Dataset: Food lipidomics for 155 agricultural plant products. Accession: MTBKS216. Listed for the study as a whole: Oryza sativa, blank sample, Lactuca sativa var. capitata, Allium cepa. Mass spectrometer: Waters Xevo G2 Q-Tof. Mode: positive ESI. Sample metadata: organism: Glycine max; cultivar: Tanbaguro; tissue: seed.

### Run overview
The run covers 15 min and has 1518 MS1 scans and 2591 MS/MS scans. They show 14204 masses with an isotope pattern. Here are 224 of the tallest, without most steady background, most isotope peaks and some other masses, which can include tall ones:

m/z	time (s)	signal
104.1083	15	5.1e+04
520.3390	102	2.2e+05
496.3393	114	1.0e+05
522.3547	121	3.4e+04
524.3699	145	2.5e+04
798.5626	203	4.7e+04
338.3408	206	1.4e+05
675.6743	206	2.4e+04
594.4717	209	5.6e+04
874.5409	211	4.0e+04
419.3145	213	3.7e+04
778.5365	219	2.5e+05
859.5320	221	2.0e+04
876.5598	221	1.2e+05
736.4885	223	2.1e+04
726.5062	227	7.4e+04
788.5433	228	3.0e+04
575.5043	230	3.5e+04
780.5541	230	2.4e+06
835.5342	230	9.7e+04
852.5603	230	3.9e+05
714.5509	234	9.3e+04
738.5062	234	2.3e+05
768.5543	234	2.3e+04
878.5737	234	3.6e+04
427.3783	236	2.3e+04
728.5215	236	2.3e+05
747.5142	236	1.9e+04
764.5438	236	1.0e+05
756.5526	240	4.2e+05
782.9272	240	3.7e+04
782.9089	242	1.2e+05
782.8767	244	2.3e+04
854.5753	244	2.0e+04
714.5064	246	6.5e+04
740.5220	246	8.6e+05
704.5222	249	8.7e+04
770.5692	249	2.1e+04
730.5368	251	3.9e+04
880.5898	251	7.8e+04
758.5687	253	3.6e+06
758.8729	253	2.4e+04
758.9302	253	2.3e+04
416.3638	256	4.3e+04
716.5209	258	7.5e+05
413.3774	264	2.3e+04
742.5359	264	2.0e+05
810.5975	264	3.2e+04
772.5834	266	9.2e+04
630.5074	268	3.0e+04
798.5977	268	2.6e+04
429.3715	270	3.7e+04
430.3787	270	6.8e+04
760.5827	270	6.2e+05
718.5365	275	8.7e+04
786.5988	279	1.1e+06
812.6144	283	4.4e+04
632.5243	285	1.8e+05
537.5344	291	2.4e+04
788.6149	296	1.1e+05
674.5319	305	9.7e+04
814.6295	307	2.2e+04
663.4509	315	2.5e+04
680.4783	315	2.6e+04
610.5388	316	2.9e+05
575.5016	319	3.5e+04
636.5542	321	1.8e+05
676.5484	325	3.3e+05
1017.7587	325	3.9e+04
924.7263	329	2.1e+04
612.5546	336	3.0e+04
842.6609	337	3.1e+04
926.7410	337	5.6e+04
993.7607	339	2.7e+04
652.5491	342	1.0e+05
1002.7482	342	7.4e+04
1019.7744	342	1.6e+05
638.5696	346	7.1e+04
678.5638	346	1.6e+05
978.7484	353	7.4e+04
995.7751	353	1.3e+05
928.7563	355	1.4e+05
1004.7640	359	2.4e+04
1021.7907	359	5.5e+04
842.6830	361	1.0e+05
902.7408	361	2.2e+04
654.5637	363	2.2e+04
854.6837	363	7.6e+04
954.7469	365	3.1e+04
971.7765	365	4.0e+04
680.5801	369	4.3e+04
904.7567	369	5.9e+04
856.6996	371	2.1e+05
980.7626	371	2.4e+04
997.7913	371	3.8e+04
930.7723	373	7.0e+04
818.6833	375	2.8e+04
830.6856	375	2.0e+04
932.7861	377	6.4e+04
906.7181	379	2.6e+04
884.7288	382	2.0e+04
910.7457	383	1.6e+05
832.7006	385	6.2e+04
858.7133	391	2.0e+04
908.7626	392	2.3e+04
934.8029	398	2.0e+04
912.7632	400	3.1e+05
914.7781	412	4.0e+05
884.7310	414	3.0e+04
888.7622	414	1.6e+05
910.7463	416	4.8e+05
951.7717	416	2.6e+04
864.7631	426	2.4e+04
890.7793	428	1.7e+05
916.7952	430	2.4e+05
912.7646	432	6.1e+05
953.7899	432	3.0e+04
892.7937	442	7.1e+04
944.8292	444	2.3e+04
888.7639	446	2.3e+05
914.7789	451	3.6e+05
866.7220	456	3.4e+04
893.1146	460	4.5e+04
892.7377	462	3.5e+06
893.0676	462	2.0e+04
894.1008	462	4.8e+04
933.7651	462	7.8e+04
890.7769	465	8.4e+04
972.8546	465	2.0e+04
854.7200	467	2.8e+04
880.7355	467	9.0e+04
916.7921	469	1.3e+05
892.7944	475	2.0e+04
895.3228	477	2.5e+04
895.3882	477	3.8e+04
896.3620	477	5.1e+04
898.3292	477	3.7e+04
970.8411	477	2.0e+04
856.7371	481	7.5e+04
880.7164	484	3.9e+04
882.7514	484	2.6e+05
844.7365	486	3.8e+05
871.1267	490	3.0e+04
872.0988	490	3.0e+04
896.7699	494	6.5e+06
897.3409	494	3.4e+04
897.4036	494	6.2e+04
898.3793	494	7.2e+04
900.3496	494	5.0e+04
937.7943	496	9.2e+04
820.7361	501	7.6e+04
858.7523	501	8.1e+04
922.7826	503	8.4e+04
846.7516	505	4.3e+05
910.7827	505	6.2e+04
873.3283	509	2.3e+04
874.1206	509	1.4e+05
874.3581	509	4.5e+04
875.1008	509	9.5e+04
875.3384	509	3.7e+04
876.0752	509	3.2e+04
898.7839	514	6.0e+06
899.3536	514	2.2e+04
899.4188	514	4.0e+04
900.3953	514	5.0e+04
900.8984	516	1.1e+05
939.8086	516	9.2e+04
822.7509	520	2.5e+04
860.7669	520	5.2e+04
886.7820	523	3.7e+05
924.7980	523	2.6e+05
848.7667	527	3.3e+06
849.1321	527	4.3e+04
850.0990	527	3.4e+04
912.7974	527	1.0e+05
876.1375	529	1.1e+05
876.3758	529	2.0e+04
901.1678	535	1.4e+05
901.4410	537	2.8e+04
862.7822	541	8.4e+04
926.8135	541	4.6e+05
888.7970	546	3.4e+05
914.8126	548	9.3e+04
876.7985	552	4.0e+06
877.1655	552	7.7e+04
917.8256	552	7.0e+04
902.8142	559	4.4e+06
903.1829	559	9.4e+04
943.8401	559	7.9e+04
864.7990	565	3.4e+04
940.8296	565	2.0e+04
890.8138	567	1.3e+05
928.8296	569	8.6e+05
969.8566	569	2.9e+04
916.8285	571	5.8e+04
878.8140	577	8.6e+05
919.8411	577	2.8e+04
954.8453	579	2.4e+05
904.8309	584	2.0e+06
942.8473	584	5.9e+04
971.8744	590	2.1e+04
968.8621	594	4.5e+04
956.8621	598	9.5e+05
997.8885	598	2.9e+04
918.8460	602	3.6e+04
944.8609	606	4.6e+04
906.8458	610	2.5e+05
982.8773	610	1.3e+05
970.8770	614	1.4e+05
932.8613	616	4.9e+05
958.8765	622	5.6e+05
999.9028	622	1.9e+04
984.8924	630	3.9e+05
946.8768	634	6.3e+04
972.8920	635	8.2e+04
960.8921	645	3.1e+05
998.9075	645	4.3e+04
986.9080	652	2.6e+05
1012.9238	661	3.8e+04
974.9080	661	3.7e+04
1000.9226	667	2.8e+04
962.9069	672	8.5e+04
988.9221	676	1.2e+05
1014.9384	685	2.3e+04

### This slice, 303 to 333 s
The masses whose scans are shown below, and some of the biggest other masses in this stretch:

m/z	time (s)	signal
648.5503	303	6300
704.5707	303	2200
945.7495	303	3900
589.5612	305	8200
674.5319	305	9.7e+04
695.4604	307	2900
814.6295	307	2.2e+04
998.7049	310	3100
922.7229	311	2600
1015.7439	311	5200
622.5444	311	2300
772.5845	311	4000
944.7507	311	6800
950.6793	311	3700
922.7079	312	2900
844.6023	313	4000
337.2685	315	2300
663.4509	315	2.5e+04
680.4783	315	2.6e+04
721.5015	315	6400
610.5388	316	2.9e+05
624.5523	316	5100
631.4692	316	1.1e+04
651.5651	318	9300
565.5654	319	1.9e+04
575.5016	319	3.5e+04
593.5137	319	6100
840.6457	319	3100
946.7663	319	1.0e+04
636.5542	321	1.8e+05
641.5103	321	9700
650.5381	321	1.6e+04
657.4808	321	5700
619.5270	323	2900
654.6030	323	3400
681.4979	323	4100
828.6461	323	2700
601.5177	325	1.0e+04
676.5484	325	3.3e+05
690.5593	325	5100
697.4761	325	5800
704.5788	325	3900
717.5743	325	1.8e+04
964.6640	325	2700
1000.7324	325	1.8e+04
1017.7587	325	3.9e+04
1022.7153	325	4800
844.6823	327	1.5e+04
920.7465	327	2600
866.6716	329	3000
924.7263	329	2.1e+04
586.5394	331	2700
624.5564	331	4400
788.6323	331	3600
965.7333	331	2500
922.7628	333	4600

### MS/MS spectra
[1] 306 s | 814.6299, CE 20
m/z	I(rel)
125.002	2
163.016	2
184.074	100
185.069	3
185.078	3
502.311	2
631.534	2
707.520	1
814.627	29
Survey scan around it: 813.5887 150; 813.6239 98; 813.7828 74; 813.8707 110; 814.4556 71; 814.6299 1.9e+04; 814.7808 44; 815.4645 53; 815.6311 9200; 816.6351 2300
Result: Lipid: PC 38:2 (C46H88NO8P, [M+H]+). Sum composition; the individual chains are not resolved.
Peak assignments: 184.074: C5H15NO4P+ | 814.627: C46H89NO8P+ (precursor)

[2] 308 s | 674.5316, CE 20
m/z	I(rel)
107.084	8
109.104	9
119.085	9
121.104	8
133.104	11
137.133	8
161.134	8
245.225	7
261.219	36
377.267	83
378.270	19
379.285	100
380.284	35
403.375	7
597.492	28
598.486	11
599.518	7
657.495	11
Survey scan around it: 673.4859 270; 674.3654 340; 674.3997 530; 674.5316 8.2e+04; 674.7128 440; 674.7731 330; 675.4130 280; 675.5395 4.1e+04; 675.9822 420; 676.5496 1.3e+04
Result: Ion formula C41H72NO6+; adduct and structure open. Class: Glycerolipids.
Peak assignments: 119.085: C9H11+ | 137.133: C10H17+ | 245.225: C18H29+ | 377.267: C23H37O4+ | 379.285: C23H39O4+ | 598.486: C38H64NO4+ (C3H8O2 lost)

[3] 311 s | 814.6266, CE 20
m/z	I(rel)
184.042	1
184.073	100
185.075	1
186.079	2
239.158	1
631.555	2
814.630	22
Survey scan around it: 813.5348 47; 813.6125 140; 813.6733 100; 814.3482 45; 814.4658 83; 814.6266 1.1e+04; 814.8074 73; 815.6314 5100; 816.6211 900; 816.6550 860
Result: [M+H]+ of PC 38:2, C46H88NO8P (rule-based lipid annotation).
Peak assignments: 184.073: C5H15NO4P+ | 814.630: C46H89NO8P+ (precursor)

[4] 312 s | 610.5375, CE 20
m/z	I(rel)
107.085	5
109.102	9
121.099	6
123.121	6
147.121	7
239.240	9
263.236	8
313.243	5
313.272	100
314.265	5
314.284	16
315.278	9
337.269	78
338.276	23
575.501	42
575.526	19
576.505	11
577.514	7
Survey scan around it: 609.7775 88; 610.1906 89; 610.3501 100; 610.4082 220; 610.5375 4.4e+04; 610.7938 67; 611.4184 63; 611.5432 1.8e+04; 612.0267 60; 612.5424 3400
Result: Ion C37H72NO5+, likely [M+NH4]+ of C37H68O5; structure open. Class: Glycerolipids.
Peak assignments: 107.085: C8H11+ | 109.102: C8H13+ | 263.236: C18H31O+ | 313.272: C19H37O3+ | 314.284: C22H36N+ | 575.501: C37H67O4+ (H2O + NH3 lost) | 575.526: C37H69NO3+•

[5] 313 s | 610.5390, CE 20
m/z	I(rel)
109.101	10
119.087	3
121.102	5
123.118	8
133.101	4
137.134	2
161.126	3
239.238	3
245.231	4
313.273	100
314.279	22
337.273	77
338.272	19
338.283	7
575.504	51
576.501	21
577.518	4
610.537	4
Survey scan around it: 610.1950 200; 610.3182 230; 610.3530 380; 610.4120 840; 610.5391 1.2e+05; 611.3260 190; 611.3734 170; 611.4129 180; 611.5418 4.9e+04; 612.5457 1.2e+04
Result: Ion formula C37H72NO5+; adduct and structure open. Class: Glycerolipids.
Peak assignments: 109.101: C8H13+ | 121.102: C9H13+ | 133.101: C10H13+ | 313.273: C19H37O3+ | 337.273: C21H37O3+ | 575.504: C37H67O4+ (H2O + NH3 lost) | 576.501: C36H66NO4+ | 610.537: C37H72NO5+ (precursor)

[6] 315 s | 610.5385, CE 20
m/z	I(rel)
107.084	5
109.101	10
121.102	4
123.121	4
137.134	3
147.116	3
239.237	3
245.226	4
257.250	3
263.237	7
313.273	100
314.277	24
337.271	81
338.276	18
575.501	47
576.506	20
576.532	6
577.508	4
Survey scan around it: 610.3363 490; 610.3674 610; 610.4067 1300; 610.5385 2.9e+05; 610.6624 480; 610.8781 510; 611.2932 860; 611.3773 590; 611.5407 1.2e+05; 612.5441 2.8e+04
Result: The fragments point to diacylglycerol: DG 16:0_18:2, C37H68O5, [M+NH4]+. Chain lengths come from the fragments; sn-positions and double-bond positions are open.
Peak assignments: 109.101: C8H13+ | 245.226: C18H29+ | 263.237: C18H31O+ | 313.273: C19H37O3+ | 575.501: C37H67O4+ (H2O + NH3 lost)

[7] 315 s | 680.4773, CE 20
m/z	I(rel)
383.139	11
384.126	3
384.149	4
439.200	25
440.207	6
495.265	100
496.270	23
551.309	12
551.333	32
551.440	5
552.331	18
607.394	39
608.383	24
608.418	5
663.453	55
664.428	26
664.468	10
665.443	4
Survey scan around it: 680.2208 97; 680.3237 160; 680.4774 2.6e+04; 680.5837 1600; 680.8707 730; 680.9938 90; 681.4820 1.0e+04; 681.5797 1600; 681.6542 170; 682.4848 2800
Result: Ion formula C42H67NO4P+; adduct and structure open. Class: Organic phosphoric acids and derivatives.
Peak assignments: 383.139: C22H24O4P+ | 495.265: C30H40O4P+ | 607.394: C38H56O4P+ (C4H11N lost) | 608.383: C37H55NO4P+ (C5H12 lost) | 663.453: C42H64O4P+ (NH3 lost)

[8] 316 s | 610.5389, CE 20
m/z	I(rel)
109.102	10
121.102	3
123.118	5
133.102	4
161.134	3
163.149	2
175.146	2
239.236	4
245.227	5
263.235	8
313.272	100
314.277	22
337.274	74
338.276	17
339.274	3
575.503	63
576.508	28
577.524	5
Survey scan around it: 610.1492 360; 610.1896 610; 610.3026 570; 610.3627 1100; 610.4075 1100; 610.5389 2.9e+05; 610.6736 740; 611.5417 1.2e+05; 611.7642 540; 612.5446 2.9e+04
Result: Level 3: DG 16:0_18:2 | C37H68O5 | [M+NH4]+. Double-bond positions are not determined.
Peak assignments: 109.102: C8H13+ | 123.118: C9H15+ | 239.236: C16H31O+ | 245.227: C18H29+ | 313.272: C19H37O3+ | 337.274: C21H37O3+ | 575.503: C37H67O4+ (H2O + NH3 lost)

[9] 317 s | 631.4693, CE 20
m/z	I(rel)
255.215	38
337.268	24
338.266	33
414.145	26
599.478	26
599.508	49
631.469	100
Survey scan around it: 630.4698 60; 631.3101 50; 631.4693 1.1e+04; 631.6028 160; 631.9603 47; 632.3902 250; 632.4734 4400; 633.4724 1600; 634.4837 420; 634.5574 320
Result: Appears at about the same time as scan 6, and the two masses fit one molecule, C37H68O5, as [M+NH4]+ there and [M+K]+ here. The ion is then C37H68KO5+.

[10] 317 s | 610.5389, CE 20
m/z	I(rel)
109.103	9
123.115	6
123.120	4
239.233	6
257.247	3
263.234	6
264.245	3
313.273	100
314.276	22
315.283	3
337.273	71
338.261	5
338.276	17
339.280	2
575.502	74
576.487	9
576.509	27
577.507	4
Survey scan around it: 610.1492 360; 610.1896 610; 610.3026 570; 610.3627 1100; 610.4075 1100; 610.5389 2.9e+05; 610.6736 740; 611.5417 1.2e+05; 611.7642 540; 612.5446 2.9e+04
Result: diacylglycerol; DG 16:0_18:2; C37H68O5; [M+NH4]+. Chain lengths come from the fragments; sn-positions and double-bond positions are open.
Peak assignments: 313.273: C19H37O3+ | 337.273: C21H37O3+ | 575.502: C37H67O4+ (H2O + NH3 lost) | 576.509: C37H68O4+•

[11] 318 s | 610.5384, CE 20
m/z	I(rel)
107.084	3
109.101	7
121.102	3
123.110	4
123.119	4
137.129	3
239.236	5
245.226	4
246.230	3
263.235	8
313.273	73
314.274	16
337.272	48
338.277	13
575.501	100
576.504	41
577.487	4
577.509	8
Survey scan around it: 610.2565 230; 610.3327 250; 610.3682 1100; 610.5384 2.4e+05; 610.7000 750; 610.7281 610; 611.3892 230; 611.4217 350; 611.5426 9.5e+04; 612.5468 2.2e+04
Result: The fragments point to diacylglycerol: DG 16:0_18:2, C37H68O5, [M+NH4]+.
Peak assignments: 109.101: C8H13+ | 239.236: C16H31O+ | 313.273: C19H37O3+ | 337.272: C21H37O3+ | 575.501: C37H67O4+ (H2O + NH3 lost)

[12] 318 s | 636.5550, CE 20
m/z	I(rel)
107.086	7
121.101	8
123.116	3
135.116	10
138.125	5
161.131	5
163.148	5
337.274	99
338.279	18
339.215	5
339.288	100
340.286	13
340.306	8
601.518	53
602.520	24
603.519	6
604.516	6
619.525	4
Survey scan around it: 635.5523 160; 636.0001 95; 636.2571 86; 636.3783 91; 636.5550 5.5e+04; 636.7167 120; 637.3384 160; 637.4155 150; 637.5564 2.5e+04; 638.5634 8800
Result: DG 18:1_18:2, C39H70O5, [M+NH4]+; diacylglycerol by its class-specific fragments.
Peak assignments: 107.086: C8H11+ | 121.101: C9H13+ | 135.116: C10H15+ | 163.148: C12H19+ | 337.274: C21H37O3+ | 339.215: C19H31O5+ | 339.288: C21H39O3+ | 340.286: C20H38NO3+ | 601.518: C39H69O4+ (H2O + NH3 lost)

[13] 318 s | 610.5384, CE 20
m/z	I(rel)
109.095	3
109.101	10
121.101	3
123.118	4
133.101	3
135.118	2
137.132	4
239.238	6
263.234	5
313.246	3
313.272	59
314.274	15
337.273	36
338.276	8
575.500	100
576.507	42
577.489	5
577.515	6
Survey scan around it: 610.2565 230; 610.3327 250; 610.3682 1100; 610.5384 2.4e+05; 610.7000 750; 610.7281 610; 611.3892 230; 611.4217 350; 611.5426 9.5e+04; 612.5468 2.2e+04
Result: The fragments point to diacylglycerol: DG 16:0_18:2, C37H68O5, [M+NH4]+. Chain lengths come from the fragments; sn-positions and double-bond positions are open.
Peak assignments: 109.101: C8H13+ | 239.238: C16H31O+ | 313.272: C19H37O3+ | 337.273: C21H37O3+ | 575.500: C37H67O4+ (H2O + NH3 lost)

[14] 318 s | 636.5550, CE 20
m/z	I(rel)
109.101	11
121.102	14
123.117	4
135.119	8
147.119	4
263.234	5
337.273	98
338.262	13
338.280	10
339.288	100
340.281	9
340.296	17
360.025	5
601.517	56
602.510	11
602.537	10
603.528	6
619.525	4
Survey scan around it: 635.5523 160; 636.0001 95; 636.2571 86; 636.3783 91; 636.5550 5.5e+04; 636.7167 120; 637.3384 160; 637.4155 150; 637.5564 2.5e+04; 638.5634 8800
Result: The fragments point to diacylglycerol: DG 18:1_18:2, C39H70O5, [M+NH4]+.
Peak assignments: 109.101: C8H13+ | 121.102: C9H13+ | 123.117: C9H15+ | 337.273: C21H37O3+ | 338.262: C24H34O+• | 339.288: C21H39O3+ | 601.517: C39H69O4+ (H2O + NH3 lost)

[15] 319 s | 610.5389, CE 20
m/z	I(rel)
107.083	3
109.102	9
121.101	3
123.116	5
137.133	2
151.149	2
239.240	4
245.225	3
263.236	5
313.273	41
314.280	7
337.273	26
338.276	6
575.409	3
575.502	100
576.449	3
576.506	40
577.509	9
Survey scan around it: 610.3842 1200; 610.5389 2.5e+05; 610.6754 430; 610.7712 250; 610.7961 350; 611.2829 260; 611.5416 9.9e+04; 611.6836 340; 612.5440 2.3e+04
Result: diacylglycerol; DG 16:0_18:2; C37H68O5; [M+NH4]+.
Peak assignments: 123.116: C9H15+ | 263.236: C18H31O+ | 313.273: C19H37O3+ | 337.273: C21H37O3+ | 575.502: C37H67O4+ (H2O + NH3 lost)

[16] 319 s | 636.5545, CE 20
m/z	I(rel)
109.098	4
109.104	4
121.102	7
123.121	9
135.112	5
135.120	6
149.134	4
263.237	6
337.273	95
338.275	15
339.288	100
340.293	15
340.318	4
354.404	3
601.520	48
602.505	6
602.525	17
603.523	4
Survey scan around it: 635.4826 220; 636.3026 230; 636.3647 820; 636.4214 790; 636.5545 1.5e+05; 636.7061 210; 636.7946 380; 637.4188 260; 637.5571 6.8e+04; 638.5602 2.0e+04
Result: DG 18:1_18:2, C39H70O5, [M+NH4]+; diacylglycerol by its class-specific fragments. Double-bond positions are not determined.
Peak assignments: 121.102: C9H13+ | 263.237: C18H31O+ | 337.273: C21H37O3+ | 339.288: C21H39O3+ | 601.520: C39H69O4+ (H2O + NH3 lost)

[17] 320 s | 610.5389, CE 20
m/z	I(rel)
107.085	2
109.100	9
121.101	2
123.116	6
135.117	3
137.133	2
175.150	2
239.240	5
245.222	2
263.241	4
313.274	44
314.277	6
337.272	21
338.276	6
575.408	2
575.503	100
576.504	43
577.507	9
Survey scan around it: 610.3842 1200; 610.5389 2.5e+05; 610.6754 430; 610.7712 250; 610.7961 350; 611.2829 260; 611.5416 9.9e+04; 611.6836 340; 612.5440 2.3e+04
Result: diacylglycerol; DG 16:0_18:2; C37H68O5; [M+NH4]+.
Peak assignments: 109.100: C8H13+ | 123.116: C9H15+ | 313.274: C19H37O3+ | 337.272: C21H37O3+ | 575.503: C37H67O4+ (H2O + NH3 lost)

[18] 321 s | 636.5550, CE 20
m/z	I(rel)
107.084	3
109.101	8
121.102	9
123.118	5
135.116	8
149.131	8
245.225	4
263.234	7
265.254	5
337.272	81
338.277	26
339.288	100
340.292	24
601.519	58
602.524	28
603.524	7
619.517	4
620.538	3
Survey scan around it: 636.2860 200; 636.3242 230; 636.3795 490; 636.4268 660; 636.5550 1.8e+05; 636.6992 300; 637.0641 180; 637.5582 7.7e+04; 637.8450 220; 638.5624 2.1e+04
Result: diacylglycerol; DG 18:1_18:2; C39H70O5; [M+NH4]+.
Peak assignments: 109.101: C8H13+ | 121.102: C9H13+ | 123.118: C9H15+ | 135.116: C10H15+ | 265.254: C18H33O+ | 337.272: C21H37O3+ | 339.288: C21H39O3+ | 601.519: C39H69O4+ (H2O + NH3 lost)

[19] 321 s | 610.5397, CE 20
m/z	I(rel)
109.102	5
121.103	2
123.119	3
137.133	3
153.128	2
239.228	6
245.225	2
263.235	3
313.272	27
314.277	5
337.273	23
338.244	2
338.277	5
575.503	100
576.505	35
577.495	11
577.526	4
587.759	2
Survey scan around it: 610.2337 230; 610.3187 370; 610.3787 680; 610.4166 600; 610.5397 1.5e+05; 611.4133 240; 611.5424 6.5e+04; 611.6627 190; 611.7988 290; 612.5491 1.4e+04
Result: DG 16:0_18:2, C37H68O5, [M+NH4]+; diacylglycerol by its class-specific fragments.
Peak assignments: 337.273: C21H37O3+ | 575.503: C37H67O4+ (H2O + NH3 lost)

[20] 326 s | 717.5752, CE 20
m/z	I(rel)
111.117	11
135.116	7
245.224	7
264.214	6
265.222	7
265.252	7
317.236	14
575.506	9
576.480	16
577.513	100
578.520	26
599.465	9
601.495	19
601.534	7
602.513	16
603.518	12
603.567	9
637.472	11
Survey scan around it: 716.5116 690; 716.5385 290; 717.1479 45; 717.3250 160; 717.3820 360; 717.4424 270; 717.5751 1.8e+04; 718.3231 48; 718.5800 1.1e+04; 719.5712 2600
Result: Best ion formula, uncertain: C43H77N2O6+. Another ion of the same compound would help confirm this.
Peak assignments: 111.117: C8H15+ | 135.116: C10H15+ | 245.224: C13H29N2O2+ | 265.252: C18H33O+ | 317.236: C20H31NO2+• | 577.513: C32H69N2O6+ | 578.520: C39H66N2O+• | 599.465: C38H63O5+ | 601.534: C38H69N2O3+ | 602.513: C38H68NO4+

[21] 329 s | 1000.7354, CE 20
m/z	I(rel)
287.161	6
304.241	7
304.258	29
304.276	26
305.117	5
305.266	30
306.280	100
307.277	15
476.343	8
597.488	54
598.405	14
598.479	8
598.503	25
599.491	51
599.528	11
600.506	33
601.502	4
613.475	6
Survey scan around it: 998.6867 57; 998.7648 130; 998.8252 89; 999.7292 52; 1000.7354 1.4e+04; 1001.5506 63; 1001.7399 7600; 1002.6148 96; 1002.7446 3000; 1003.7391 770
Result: Ion C59H103NO9P+, likely [M+H]+ of C59H102NO9P; structure open. Class: Glycerophospholipids.
Candidates for C59H102NO9P [M+H]+, with the chance of each: CCC=CCC=CCC=CCCCCCCCC(=O)OC(COC(=O)CCCCCCCC=CCC=CCCCCC)COP(=O)(O)OCCNC(=O)CCCCCCCC=CCC=CCCCCC 11% | CCC=CCC=CCC=CCCCCCCCCCC(=O)OC(COC(=O)CCCCCCCC=CCC=CCCC)COP(=O)(O)OCCNC(=O)CCCCCCCC=CCC=CCCCCC 5% | CCC=CCC=CCC=CCCCCCCCCCC(=O)OCC(COP(=O)(O)OCCNC(=O)CCCCCCCC=CCC=CCCCCC)OC(=O)CCCCCCCC=CCC=CCCC 4% | none of these 80%
Peak assignments: 287.161: C11H28O6P+ | 305.117: C20H17O3+ | 306.280: C20H36NO+ | 598.503: C35H68NO6+ | 613.475: C39H66O3P+

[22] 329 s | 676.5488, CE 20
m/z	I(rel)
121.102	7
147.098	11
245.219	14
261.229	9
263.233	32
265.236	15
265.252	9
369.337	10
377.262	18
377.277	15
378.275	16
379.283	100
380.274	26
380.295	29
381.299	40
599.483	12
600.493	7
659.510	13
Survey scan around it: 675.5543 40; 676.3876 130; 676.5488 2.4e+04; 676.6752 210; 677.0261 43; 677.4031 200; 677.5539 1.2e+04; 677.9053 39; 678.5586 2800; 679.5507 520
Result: Best ion formula, uncertain: C41H74NO6+.
Peak assignments: 121.102: C9H13+ | 265.252: C18H33O+ | 369.337: C23H45O3+ | 378.275: C23H38O4+• | 379.283: C23H39O4+ | 381.299: C23H41O4+

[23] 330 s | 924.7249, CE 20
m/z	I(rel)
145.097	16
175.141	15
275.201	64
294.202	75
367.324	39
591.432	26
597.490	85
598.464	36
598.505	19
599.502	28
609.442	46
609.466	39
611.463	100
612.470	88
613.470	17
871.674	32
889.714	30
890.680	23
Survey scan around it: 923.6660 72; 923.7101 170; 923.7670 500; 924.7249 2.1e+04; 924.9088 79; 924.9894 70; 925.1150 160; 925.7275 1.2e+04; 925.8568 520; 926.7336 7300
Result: Ion formula C57H98NO8+; adduct and structure open. A better scan would help confirm this.

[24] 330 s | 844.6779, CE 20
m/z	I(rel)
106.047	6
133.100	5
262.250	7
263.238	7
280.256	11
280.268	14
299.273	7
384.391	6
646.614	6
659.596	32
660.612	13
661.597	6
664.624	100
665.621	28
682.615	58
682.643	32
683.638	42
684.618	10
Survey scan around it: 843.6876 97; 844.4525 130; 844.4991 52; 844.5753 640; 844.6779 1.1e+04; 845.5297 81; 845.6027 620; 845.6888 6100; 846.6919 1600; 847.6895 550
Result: Best ion formula, uncertain: C48H95NO8P+. The call may need more than this one scan.
Peak assignments: 263.238: C18H31O+ | 299.273: C22H35+ | 646.614: C42H80NO3+ | 659.596: C43H79O4+ | 664.624: C42H82NO4+ | 665.621: C46H81O2+ | 682.615: C45H80NO3+ | 683.638: C46H83O3+

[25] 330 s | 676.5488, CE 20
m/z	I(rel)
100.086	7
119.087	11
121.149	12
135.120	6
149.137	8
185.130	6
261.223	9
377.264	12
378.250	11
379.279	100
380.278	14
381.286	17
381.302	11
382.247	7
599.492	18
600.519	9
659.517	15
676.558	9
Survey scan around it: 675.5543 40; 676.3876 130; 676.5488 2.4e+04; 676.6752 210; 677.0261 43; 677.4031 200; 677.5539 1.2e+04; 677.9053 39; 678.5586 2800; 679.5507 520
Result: Ion formula C41H74NO6+; adduct and structure open. A better scan would help confirm this. Much of the strong signal is not assigned to this ion.

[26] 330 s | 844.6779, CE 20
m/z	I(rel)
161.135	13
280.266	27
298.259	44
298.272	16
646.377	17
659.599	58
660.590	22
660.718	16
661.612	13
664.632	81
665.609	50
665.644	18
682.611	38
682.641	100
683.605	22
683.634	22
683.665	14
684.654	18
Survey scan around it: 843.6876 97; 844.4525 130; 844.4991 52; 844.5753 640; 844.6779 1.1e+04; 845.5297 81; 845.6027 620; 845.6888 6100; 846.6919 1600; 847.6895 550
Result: Best ion formula, uncertain: C48H95NO8P+. The call may need more than this one scan.
Peak assignments: 298.272: C18H36NO2+ | 659.599: C43H79O4+ | 661.612: C43H81O4+ | 665.609: C42H81O5+ | 665.644: C43H85O4+ | 682.611: C45H80NO3+ | 683.634: C46H83O3+

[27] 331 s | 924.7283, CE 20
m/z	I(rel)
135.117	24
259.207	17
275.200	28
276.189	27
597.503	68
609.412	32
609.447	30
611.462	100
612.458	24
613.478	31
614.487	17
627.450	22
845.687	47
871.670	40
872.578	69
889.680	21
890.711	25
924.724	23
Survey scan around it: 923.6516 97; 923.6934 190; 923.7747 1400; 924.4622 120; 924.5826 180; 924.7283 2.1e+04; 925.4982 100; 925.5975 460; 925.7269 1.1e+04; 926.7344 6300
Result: Ion formula C57H98NO8+; adduct and structure open. A better scan would help confirm this.

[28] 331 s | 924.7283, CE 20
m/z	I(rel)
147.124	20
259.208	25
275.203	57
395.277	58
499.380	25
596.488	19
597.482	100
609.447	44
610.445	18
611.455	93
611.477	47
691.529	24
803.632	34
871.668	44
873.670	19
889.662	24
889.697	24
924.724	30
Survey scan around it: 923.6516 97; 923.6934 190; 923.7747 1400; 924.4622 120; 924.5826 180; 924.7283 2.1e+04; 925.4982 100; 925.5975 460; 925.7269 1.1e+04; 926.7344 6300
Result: Ion formula C57H98NO8+; adduct and structure open. Class: Glycerolipids. A better scan would help confirm this.
Peak assignments: 395.277: C23H39O5+ | 499.380: C32H51O4+ | 596.488: C35H66NO6+ | 610.445: C38H60NO5+ | 611.477: C35H65NO7+• | 691.529: C45H71O5+ | 803.632: C48H85NO8+• | 889.697: C57H93O7+ (H2O + NH3 lost) | 924.724: C57H98NO8+ (precursor)

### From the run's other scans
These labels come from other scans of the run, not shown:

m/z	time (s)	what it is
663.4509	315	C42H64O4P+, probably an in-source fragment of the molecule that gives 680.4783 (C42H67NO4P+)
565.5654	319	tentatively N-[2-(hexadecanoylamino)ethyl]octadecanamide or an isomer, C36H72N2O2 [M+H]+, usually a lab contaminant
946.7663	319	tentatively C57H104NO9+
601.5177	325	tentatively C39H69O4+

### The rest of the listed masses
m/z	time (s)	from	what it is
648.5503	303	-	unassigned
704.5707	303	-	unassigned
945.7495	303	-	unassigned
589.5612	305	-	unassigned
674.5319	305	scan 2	C41H72NO6+
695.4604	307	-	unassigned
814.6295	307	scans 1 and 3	PC 38:2, C46H88NO8P [M+H]+
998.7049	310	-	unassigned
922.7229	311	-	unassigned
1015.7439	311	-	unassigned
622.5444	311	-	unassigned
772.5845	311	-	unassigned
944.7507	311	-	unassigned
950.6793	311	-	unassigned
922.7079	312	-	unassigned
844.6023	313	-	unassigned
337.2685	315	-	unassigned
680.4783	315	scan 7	C42H67NO4P+
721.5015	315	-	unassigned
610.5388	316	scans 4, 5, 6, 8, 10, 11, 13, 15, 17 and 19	DG 16:0_18:2, C37H68O5 [M+NH4]+
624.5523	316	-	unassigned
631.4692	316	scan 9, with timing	probably [M+K]+ of the molecule that gives 610.5388 (DG 16:0_18:2)
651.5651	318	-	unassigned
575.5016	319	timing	probably [M+H-H2O]+ of the molecule that gives 610.5388 (DG 16:0_18:2)
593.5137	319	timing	probably [M+H]+ of the molecule that gives 610.5388 (DG 16:0_18:2)
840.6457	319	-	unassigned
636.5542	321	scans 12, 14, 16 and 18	DG 18:1_18:2, C39H70O5 [M+NH4]+
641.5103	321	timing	probably [M+Na]+ of the molecule that gives 636.5542 (DG 18:1_18:2)
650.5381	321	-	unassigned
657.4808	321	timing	probably [M+K]+ of the molecule that gives 636.5542 (DG 18:1_18:2)
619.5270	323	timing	probably [M+H]+ of the molecule that gives 636.5542 (DG 18:1_18:2)
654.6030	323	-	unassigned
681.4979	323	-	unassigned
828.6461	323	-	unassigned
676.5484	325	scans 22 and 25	tentatively C41H74NO6+
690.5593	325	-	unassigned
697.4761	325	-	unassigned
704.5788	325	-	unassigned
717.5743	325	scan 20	tentatively C43H77N2O6+
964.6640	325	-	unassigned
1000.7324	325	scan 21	probably C59H102NO9P [M+H]+
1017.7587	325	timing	probably [M+NH4]+ of the molecule that gives 1000.7324 (C59H102NO9P)
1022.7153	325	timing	probably [M+Na]+ of the molecule that gives 1000.7324 (C59H102NO9P)
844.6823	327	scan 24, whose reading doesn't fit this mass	unassigned
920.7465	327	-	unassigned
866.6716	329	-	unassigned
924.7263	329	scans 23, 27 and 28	probably C57H98NO8+
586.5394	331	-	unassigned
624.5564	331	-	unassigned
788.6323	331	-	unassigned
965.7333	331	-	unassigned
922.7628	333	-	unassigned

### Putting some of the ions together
- At 316 s, 4 masses probably come from one molecule, DG 16:0_18:2 (C37H68O5): 610.5388 [M+NH4]+, 593.5137 [M+H]+, 631.4692 [M+K]+ and 575.5016 [M+H-H2O]+.
- At 321 s, 4 masses probably come from one molecule, DG 18:1_18:2 (C39H70O5): 636.5542 [M+NH4]+, 619.5270 [M+H]+, 641.5103 [M+Na]+ and 657.4808 [M+K]+.
- At 325 s, 3 masses probably come from one molecule, C59H102NO9P: 1000.7324 [M+H]+, 1022.7153 [M+Na]+ and 1017.7587 [M+NH4]+.